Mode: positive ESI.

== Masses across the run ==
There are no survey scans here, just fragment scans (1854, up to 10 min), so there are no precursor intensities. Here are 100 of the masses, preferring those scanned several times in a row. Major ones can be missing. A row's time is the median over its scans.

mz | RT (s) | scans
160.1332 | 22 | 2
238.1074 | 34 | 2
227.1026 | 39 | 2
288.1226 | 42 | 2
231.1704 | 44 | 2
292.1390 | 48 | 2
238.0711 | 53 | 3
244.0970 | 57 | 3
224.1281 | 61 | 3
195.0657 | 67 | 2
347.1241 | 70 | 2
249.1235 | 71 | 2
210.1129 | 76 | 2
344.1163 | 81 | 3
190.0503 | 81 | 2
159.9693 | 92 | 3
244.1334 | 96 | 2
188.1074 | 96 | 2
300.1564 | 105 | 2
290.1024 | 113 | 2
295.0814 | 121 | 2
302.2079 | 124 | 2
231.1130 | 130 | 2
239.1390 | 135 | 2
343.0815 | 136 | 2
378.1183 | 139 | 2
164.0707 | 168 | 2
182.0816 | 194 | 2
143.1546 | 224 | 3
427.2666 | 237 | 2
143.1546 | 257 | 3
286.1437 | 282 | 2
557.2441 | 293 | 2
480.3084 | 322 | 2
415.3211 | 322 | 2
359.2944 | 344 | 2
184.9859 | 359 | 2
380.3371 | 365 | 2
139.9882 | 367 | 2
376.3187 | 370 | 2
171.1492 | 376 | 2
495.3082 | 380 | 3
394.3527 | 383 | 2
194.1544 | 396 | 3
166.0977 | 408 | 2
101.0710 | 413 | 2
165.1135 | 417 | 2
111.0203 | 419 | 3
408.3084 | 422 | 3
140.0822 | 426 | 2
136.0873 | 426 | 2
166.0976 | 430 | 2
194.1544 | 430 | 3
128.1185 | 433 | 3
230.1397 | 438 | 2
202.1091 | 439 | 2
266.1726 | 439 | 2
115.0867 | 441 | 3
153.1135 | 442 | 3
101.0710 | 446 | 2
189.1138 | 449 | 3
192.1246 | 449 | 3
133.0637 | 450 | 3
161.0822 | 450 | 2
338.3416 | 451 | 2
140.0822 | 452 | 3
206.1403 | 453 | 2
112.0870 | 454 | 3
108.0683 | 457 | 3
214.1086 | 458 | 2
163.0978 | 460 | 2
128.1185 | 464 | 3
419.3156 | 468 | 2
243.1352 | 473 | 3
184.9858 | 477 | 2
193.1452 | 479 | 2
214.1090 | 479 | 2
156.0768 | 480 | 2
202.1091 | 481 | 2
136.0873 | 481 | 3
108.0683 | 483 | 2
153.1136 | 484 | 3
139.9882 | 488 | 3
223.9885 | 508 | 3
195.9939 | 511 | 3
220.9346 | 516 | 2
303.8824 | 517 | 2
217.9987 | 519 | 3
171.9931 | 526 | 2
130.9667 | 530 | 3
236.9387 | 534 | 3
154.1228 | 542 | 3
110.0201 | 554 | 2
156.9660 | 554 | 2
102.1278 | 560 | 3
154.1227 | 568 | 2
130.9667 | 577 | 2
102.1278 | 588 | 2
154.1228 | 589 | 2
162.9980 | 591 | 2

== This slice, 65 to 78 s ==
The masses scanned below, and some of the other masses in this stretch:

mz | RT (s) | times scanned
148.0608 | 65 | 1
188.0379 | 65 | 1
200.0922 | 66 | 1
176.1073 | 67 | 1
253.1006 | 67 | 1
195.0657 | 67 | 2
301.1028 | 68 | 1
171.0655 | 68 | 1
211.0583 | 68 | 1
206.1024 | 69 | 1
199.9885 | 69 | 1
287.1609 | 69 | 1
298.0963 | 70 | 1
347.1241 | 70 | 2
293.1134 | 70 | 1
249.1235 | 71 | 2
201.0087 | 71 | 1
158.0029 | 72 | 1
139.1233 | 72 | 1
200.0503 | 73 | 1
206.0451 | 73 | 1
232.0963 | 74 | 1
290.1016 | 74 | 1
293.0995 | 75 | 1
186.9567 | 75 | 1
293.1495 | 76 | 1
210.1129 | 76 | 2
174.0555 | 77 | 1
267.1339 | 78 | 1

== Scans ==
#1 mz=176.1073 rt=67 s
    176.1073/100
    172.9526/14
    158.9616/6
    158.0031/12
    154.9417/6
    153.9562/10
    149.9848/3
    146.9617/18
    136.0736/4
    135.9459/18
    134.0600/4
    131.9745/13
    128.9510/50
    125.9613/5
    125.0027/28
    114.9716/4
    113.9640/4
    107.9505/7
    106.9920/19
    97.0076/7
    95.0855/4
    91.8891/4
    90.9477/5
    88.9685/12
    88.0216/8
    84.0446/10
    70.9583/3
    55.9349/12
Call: Ion formula probably C11H14NO+. This ion alone may not settle the call. Some main peaks are unassigned, so the spectrum may be mixed.

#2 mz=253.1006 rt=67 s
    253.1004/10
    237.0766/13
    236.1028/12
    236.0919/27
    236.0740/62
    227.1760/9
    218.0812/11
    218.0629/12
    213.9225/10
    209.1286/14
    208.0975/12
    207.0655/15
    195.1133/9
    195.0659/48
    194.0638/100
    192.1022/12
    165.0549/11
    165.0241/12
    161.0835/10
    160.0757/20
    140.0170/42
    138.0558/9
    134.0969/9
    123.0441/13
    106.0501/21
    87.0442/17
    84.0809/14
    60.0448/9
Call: Likely formula C12H16N2O2S ([M+H]+, ion C12H17N2O2S+).
Fragment ions:
- m/z 60.0448 C2H6NO+ (loss of C10H11NOS)
- m/z 84.0809 C5H10N+ (loss of C7H7NO2S)
- m/z 87.0442 C4H7O2+ (loss of C8H10N2S)
- m/z 123.0441 C7H7O2+ (loss of C5H10N2S)
- m/z 134.0969 C9H12N+ (loss of C3H5NO2S)
- m/z 138.0558 C7H8NO2+ (loss of C5H9NS)
- m/z 140.0170 C6H6NOS+ (loss of C6H11NO)
- m/z 160.0757 C10H10NO+ (loss of C2H7NOS)
- m/z 161.0835 C10H11NO+•
- m/z 165.0241 C8H7NOS+•
- m/z 192.1022 C11H14NO2+ (loss of CH3NS)
- m/z 194.0638 C10H12NOS+ (loss of C2H5NO)
- m/z 195.1133 C10H15N2O2+ (loss of C2H2S)
- m/z 209.1286 C11H17N2O2+ (loss of CS)
- m/z 218.0629 C12H12NOS+ (loss of H2O + NH3)
- m/z 236.0740 C12H14NO2S+ (loss of NH3)
- m/z 253.1004 precursor

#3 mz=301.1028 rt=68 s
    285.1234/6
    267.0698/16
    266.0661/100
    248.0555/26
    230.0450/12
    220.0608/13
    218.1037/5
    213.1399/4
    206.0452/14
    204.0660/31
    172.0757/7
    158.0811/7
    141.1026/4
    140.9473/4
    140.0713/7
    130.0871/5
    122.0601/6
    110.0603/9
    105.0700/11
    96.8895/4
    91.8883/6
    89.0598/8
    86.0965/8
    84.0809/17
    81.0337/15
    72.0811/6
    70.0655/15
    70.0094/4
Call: Likely formula C12H13NO7 ([M+NH4]+, ion C12H17N2O7+).
Possible structures for C12H13NO7 [M+NH4]+ (probability):
- O=C(O)CCC(Nc1c(O)cccc1C(=O)O)C(=O)O, p=35%
- O=C(O)CCC(Nc1cc(C(=O)O)ccc1O)C(=O)O, p=28%
- not listed, p=37%
Fragment ions:
- m/z 70.0655 C4H8N+
- m/z 72.0811 C4H10N+
- m/z 81.0337 C5H5O+
- m/z 84.0809 C5H10N+
- m/z 86.0965 C5H12N+
- m/z 89.0598 C4H9O2+
- m/z 105.0700 C8H9+ (loss of C4H8N2O7)
- m/z 110.0603 C6H8NO+ (loss of C6H9NO6)
- m/z 122.0601 C7H8NO+ (loss of C5H9NO6)
- m/z 130.0871 C6H12NO2+ (loss of C6H5NO5)
- m/z 140.0713 C7H10NO2+ (loss of C5H7NO5)
- m/z 141.1026 C7H13N2O+ (loss of C5H4O6)
- m/z 158.0811 C7H12NO3+ (loss of C5H5NO4)
- m/z 172.0757 C11H10NO+
- m/z 204.0660 C11H10NO3+
- m/z 206.0452 C10H8NO4+
- m/z 220.0608 C11H10NO4+
- m/z 230.0450 C12H8NO4+
- m/z 248.0555 C12H10NO5+ (loss of 2 H2O + NH3)
- m/z 266.0661 C12H12NO6+ (loss of H2O + NH3)

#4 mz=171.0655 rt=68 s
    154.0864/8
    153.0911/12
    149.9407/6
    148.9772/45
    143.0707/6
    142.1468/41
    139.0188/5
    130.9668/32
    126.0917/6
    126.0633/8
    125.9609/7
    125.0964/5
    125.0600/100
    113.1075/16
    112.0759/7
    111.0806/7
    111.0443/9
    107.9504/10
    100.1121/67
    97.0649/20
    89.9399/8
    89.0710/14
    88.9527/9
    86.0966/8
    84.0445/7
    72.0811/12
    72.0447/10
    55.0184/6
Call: Likely formula C8H10O4 ([M+H]+, ion C8H11O4+). Some main peaks are unassigned, so the spectrum may be mixed.

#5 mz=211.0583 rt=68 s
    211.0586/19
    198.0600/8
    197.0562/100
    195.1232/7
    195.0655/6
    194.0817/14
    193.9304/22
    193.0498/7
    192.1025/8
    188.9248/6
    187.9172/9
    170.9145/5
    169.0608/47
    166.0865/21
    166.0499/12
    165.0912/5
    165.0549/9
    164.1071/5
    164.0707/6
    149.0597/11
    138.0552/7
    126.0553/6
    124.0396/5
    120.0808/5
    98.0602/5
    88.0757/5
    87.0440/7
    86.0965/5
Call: Ion formula probably C8H12NaO5+. This ion alone may not settle the call. Some main peaks are unassigned, so the spectrum may be mixed.

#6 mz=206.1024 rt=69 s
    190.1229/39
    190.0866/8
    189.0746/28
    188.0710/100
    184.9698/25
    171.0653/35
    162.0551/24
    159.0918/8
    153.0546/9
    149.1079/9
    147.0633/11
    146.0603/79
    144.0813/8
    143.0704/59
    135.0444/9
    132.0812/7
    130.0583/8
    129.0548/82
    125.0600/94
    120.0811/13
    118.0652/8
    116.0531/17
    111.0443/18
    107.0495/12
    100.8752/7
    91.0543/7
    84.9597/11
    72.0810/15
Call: Ion formula probably C8H16NO5+.

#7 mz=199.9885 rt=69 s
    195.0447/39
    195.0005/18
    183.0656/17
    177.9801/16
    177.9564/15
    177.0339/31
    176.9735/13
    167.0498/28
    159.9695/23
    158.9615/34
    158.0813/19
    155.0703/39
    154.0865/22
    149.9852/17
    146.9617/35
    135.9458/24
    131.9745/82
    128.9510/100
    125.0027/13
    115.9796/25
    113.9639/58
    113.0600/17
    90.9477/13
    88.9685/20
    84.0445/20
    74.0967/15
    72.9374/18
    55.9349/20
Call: Reads as inorganic or metal-containing ion.

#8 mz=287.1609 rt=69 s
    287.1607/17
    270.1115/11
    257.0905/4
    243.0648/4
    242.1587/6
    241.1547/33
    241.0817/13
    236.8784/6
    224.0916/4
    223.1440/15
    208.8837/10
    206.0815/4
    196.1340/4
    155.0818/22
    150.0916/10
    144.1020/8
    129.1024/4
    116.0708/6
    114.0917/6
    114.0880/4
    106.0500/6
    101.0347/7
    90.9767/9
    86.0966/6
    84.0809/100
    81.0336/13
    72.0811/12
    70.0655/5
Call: Composition C13H23N2O5+; not identified further.
Fragment ions:
- m/z 70.0655 C4H8N+
- m/z 72.0811 C4H10N+
- m/z 81.0336 C5H5O+
- m/z 84.0809 C5H10N+
- m/z 86.0966 C5H12N+
- m/z 101.0347 C3H5N2O2+ (loss of C10H18O3)
- m/z 106.0500 C3H8NO3+ (loss of C10H15NO2)
- m/z 114.0917 C6H12NO+ (loss of C7H11NO4)
- m/z 116.0708 C5H10NO2+ (loss of C8H13NO3)
- m/z 129.1024 C6H13N2O+ (loss of C7H10O4)
- m/z 144.1020 C7H14NO2+ (loss of C6H9NO3)
- m/z 150.0916 C9H12NO+ (loss of C4H11NO4)
- m/z 155.0818 C7H11N2O2+ (loss of C6H12O3)
- m/z 206.0815 C11H12NO3+
- m/z 223.1440 C12H19N2O2+ (loss of CH2O2 + H2O)
- m/z 224.0916 C11H14NO4+
- m/z 241.1547 C12H21N2O3+ (loss of CH2O2)
- m/z 287.1607 precursor

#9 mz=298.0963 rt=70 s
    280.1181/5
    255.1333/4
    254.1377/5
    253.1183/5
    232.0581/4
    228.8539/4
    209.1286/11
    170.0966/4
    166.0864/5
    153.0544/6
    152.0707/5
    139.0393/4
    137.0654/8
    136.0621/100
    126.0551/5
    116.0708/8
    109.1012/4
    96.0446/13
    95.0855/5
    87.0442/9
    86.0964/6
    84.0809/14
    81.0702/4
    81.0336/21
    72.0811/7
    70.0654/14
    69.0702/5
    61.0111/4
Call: [M+H]+ of C11H15N5O3S; a weak lead is 5'-methylthioadenosine, CSCC1OC(n2cnc3c(N)ncnc32)C(O)C1O or something close to it.
Possible structures for C11H15N5O3S [M+H]+ (probability):
- 5'-methylthioadenosine, CSCC1OC(n2cnc3c(N)ncnc32)C(O)C1O, p=26%
- CSC1C(O)C(CO)OC1n1cnc2c(N)ncnc21, p=4%
- not listed, p=70%
Fragment ions:
- m/z 61.0111 C2H5S+
- m/z 69.0702 C5H9+
- m/z 70.0654 C4H8N+
- m/z 72.0811 C4H10N+
- m/z 81.0336 C5H5O+
- m/z 81.0702 C6H9+
- m/z 84.0809 C5H10N+
- m/z 86.0964 C5H12N+
- m/z 87.0442 C4H7O2+
- m/z 95.0855 C7H11+
- m/z 96.0446 C5H6NO+
- m/z 109.1012 C8H13+ (loss of C3H3N5O3S)
- m/z 116.0708 C5H10NO2+ (loss of C6H6N4OS)
- m/z 126.0551 C6H8NO2+ (loss of C5H8N4OS)
- m/z 136.0621 C5H6N5+ (loss of C6H10O3S)
- m/z 152.0707 C8H10NO2+ (loss of C3H6N4OS)
- m/z 153.0544 C8H9O3+ (loss of C3H7N5S)
- m/z 166.0864 C9H12NO2+ (loss of C2H4N4OS)

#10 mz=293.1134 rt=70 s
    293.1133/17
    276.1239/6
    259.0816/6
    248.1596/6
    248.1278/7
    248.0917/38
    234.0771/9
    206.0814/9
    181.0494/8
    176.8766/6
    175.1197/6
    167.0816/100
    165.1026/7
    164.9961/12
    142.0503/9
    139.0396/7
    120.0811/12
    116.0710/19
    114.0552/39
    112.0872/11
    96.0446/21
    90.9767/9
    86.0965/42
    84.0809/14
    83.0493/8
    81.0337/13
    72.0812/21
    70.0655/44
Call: Likely formula C14H16N2O5 ([M+H]+, ion C14H17N2O5+).
Fragment ions:
- m/z 70.0655 C4H8N+
- m/z 72.0812 C4H10N+
- m/z 81.0337 C5H5O+
- m/z 83.0493 C5H7O+
- m/z 84.0809 C5H10N+
- m/z 86.0965 C5H12N+
- m/z 96.0446 C5H6NO+ (loss of C9H11NO4)
- m/z 114.0552 C5H8NO2+ (loss of C9H9NO3)
- m/z 116.0710 C5H10NO2+ (loss of C9H7NO3)
- m/z 120.0811 C8H10N+ (loss of C6H7NO5)
- m/z 139.0396 C7H7O3+ (loss of C7H10N2O2)
- m/z 142.0503 C6H8NO3+ (loss of C8H9NO2)
- m/z 165.1026 C9H13N2O+ (loss of C5H4O4)
- m/z 167.0816 C8H11N2O2+ (loss of C6H6O3)
- m/z 181.0494 C9H9O4+ (loss of C5H8N2O)
- m/z 206.0814 C11H12NO3+ (loss of C3H5NO2)
- m/z 234.0771 C12H12NO4+ (loss of C2H5NO)
- m/z 248.0917 C13H14NO4+ (loss of CH3NO)
- m/z 293.1133 precursor

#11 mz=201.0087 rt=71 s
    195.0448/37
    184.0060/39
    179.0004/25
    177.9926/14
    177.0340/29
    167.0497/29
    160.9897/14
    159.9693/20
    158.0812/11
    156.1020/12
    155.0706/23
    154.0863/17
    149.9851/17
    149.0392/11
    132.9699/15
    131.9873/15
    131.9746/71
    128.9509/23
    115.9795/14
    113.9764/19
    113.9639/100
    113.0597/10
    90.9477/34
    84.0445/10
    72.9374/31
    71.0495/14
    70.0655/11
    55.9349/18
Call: Reads as iron adduct ion (FeC7H10N2Na+).

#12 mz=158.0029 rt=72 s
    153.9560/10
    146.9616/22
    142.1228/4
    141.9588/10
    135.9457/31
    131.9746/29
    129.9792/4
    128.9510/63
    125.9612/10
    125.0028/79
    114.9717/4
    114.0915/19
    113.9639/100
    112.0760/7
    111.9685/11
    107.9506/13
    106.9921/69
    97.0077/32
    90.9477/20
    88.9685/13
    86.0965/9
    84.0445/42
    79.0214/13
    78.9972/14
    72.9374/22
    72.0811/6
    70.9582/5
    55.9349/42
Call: Reads as inorganic or metal-containing ion.

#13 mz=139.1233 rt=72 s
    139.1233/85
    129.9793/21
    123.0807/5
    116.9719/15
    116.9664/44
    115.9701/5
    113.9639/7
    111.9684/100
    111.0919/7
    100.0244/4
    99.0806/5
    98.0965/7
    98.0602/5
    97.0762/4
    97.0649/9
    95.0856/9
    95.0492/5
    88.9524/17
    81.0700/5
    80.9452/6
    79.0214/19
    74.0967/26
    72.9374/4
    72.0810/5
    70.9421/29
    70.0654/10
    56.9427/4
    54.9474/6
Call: Ion formula probably C8H15N2+. This spectrum alone may not be enough to confirm it. Some main peaks are unassigned, so the spectrum may be mixed.

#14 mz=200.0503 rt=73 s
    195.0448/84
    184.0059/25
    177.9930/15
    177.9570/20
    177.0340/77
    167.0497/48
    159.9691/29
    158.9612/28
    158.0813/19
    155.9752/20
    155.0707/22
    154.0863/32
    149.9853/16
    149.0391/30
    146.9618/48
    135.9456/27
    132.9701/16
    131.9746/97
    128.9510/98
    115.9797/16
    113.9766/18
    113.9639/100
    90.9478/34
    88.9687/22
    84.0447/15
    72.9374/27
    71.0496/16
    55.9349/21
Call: By mass alone: 155.0707 C8H11O3+, 84.0447 C4H6NO+, 71.0496 C4H7O+. Commonly read as 84.0447 (glutamate or glutamine fragment), though other structures fit. No confident formula. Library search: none.

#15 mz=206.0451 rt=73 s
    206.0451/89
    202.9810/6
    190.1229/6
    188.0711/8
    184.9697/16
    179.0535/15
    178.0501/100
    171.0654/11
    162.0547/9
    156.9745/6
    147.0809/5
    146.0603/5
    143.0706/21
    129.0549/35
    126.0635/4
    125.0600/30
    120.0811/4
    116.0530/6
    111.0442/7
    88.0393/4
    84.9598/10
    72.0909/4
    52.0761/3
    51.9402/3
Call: Composition C10H8NO4+; not identified further. A better scan would help confirm this.

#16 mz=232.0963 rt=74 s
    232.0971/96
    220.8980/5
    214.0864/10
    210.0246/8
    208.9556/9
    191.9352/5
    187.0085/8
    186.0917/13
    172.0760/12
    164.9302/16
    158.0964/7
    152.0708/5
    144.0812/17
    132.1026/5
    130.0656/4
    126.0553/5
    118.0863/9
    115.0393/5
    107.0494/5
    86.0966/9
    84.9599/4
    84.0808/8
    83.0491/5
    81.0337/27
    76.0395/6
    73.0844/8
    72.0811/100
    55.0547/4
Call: Ion formula probably C13H14NO3+. This spectrum alone may not be enough to confirm it.

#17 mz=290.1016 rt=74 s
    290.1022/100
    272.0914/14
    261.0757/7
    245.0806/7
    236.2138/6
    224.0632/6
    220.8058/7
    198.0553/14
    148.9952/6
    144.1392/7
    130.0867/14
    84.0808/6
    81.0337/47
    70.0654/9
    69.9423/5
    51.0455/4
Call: Likely formula C15H15NO5 ([M+H]+, ion C15H16NO5+). A better scan would help confirm this.
Possible structures for C15H15NO5 [M+H]+ (probability):
- COC(=O)C1C2C=CC3(CN(Cc4ccco4)C(=O)C13)O2, p=11%
- not listed, p=89%
Fragment ions:
- m/z 70.0654 C4H8N+
- m/z 81.0337 C5H5O+
- m/z 84.0808 C5H10N+
- m/z 198.0553 C12H8NO2+ (loss of C3H8O3)
- m/z 245.0806 C14H13O4+ (loss of CH3NO)
- m/z 261.0757 C14H13O5+ (loss of CH3N)
- m/z 272.0914 C15H14NO4+ (loss of H2O)
- m/z 290.1022 precursor

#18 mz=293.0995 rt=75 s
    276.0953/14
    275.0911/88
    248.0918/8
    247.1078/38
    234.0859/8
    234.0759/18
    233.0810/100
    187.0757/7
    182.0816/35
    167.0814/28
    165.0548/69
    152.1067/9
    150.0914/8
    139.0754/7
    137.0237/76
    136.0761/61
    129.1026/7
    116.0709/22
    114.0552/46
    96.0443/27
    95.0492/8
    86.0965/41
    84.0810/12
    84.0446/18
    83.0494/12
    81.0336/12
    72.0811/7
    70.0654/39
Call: By mass alone: 167.0814 C8H11N2O2+, 150.0914 C9H12NO+, 136.0761 C8H10NO+, 129.1026 C6H13N2O+, 116.0709 C5H10NO2+, 114.0552 C5H8NO2+, 96.0443 C5H6NO+, 95.0492 C6H7O+, 86.0965 C5H12N+, 84.0810 C5H10N+, 84.0446 C4H6NO+, 83.0494 C5H7O+, 81.0336 C5H5O+, 72.0811 C4H10N+, 70.0654 C4H8N+. Commonly read as 136.0761 (tyrosine immonium), 86.0965 (leucine or isoleucine immonium), 84.0446 (glutamate or glutamine fragment), though other structures fit. No confident formula. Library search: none.

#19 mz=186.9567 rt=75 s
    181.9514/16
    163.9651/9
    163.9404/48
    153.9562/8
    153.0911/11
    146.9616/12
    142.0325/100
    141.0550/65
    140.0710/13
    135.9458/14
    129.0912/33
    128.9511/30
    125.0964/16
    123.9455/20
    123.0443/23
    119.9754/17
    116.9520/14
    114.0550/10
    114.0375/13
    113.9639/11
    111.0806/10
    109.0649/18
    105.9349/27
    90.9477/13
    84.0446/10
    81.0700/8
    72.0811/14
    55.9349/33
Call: Reads as inorganic or metal-containing ion.

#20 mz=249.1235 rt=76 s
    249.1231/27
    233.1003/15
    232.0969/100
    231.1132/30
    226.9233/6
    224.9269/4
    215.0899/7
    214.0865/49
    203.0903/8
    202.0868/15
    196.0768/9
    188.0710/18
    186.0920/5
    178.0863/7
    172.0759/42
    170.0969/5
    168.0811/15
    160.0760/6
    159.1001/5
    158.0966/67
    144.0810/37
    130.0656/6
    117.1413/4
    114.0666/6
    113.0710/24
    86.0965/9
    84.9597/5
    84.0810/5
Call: Likely formula C13H16N2O3 ([M+H]+, ion C13H17N2O3+).
Possible structures for C13H16N2O3 [M+H]+ (probability):
- 2-amino-3-[2-(2-hydroxyethyl)-1H-indol-3-yl]propanoic acid, NC(Cc1c(CCO)[nH]c2ccccc12)C(=O)O, p=19%
- NC(CC12OCCC1Nc1ccccc12)C(=O)O, p=3%
- NC(CC12CCOC1Nc1ccccc12)C(=O)O, p=3%
- not listed, p=75%
Fragment ions:
- m/z 84.0810 C5H10N+ (loss of C8H7NO3)
- m/z 86.0965 C5H12N+ (loss of C8H5NO3)
- m/z 113.0710 C5H9N2O+ (loss of C8H8O2)
- m/z 130.0656 C9H8N+ (loss of C4H9NO3)
- m/z 144.0810 C10H10N+ (loss of C3H7NO3)
- m/z 158.0966 C11H12N+ (loss of C2H5NO3)
- m/z 160.0760 C10H10NO+ (loss of C3H7NO2)
- m/z 168.0811 C12H10N+
- m/z 170.0969 C12H12N+ (loss of CH5NO3)
- m/z 172.0759 C11H10NO+ (loss of C2H7NO2)
- m/z 178.0863 C10H12NO2+ (loss of C3H5NO)
- m/z 186.0920 C12H12NO+ (loss of CH5NO2)
- m/z 188.0710 C11H10NO2+ (loss of C2H7NO)
- m/z 196.0768 C13H10NO+ (loss of 2 H2O + NH3)
- m/z 202.0868 C12H12NO2+ (loss of CH5NO)
- m/z 214.0865 C13H12NO2+ (loss of H2O + NH3)
- m/z 231.1132 C13H15N2O2+ (loss of H2O)
- m/z 232.0969 C13H14NO3+ (loss of NH3)
- m/z 249.1231 precursor

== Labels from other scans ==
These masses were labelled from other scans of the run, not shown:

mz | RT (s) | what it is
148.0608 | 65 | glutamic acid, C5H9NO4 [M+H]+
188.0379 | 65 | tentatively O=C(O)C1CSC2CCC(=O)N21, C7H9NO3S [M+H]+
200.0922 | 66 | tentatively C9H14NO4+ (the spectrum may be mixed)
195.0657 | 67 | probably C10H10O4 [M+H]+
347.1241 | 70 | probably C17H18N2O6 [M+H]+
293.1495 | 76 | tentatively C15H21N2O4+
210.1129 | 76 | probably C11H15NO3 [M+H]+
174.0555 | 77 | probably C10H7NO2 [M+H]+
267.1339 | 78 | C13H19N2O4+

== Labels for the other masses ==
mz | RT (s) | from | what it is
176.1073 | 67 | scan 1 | tentatively C11H14NO+ (the spectrum may be mixed)
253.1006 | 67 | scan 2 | probably C12H16N2O2S [M+H]+
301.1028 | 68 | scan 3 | probably C12H13NO7 [M+NH4]+
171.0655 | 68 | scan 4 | probably C8H10O4 [M+H]+ (the spectrum may be mixed)
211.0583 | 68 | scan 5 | tentatively C8H12NaO5+ (the spectrum may be mixed)
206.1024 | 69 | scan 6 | tentatively C8H16NO5+
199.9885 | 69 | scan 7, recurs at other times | probably an inorganic or metal-containing ion (perhaps background, or a peak's tail)
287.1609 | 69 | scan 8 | C13H23N2O5+
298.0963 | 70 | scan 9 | tentatively 5'-methylthioadenosine or an isomer, C11H15N5O3S [M+H]+
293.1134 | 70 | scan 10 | probably C14H16N2O5 [M+H]+
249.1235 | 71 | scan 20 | probably C13H16N2O3 [M+H]+
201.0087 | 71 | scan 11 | probably an iron adduct ion
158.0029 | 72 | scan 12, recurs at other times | probably an inorganic or metal-containing ion (perhaps background, or a peak's tail)
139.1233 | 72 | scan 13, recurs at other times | tentatively C8H15N2+ (the spectrum may be mixed) (perhaps background, or a peak's tail)
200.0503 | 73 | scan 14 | unknown
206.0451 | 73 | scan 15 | probably C10H8NO4+
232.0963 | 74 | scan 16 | tentatively C13H14NO3+
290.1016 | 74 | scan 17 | probably C15H15NO5 [M+H]+
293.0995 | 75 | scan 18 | unknown
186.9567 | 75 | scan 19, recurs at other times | probably an inorganic or metal-containing ion (perhaps background, or a peak's tail)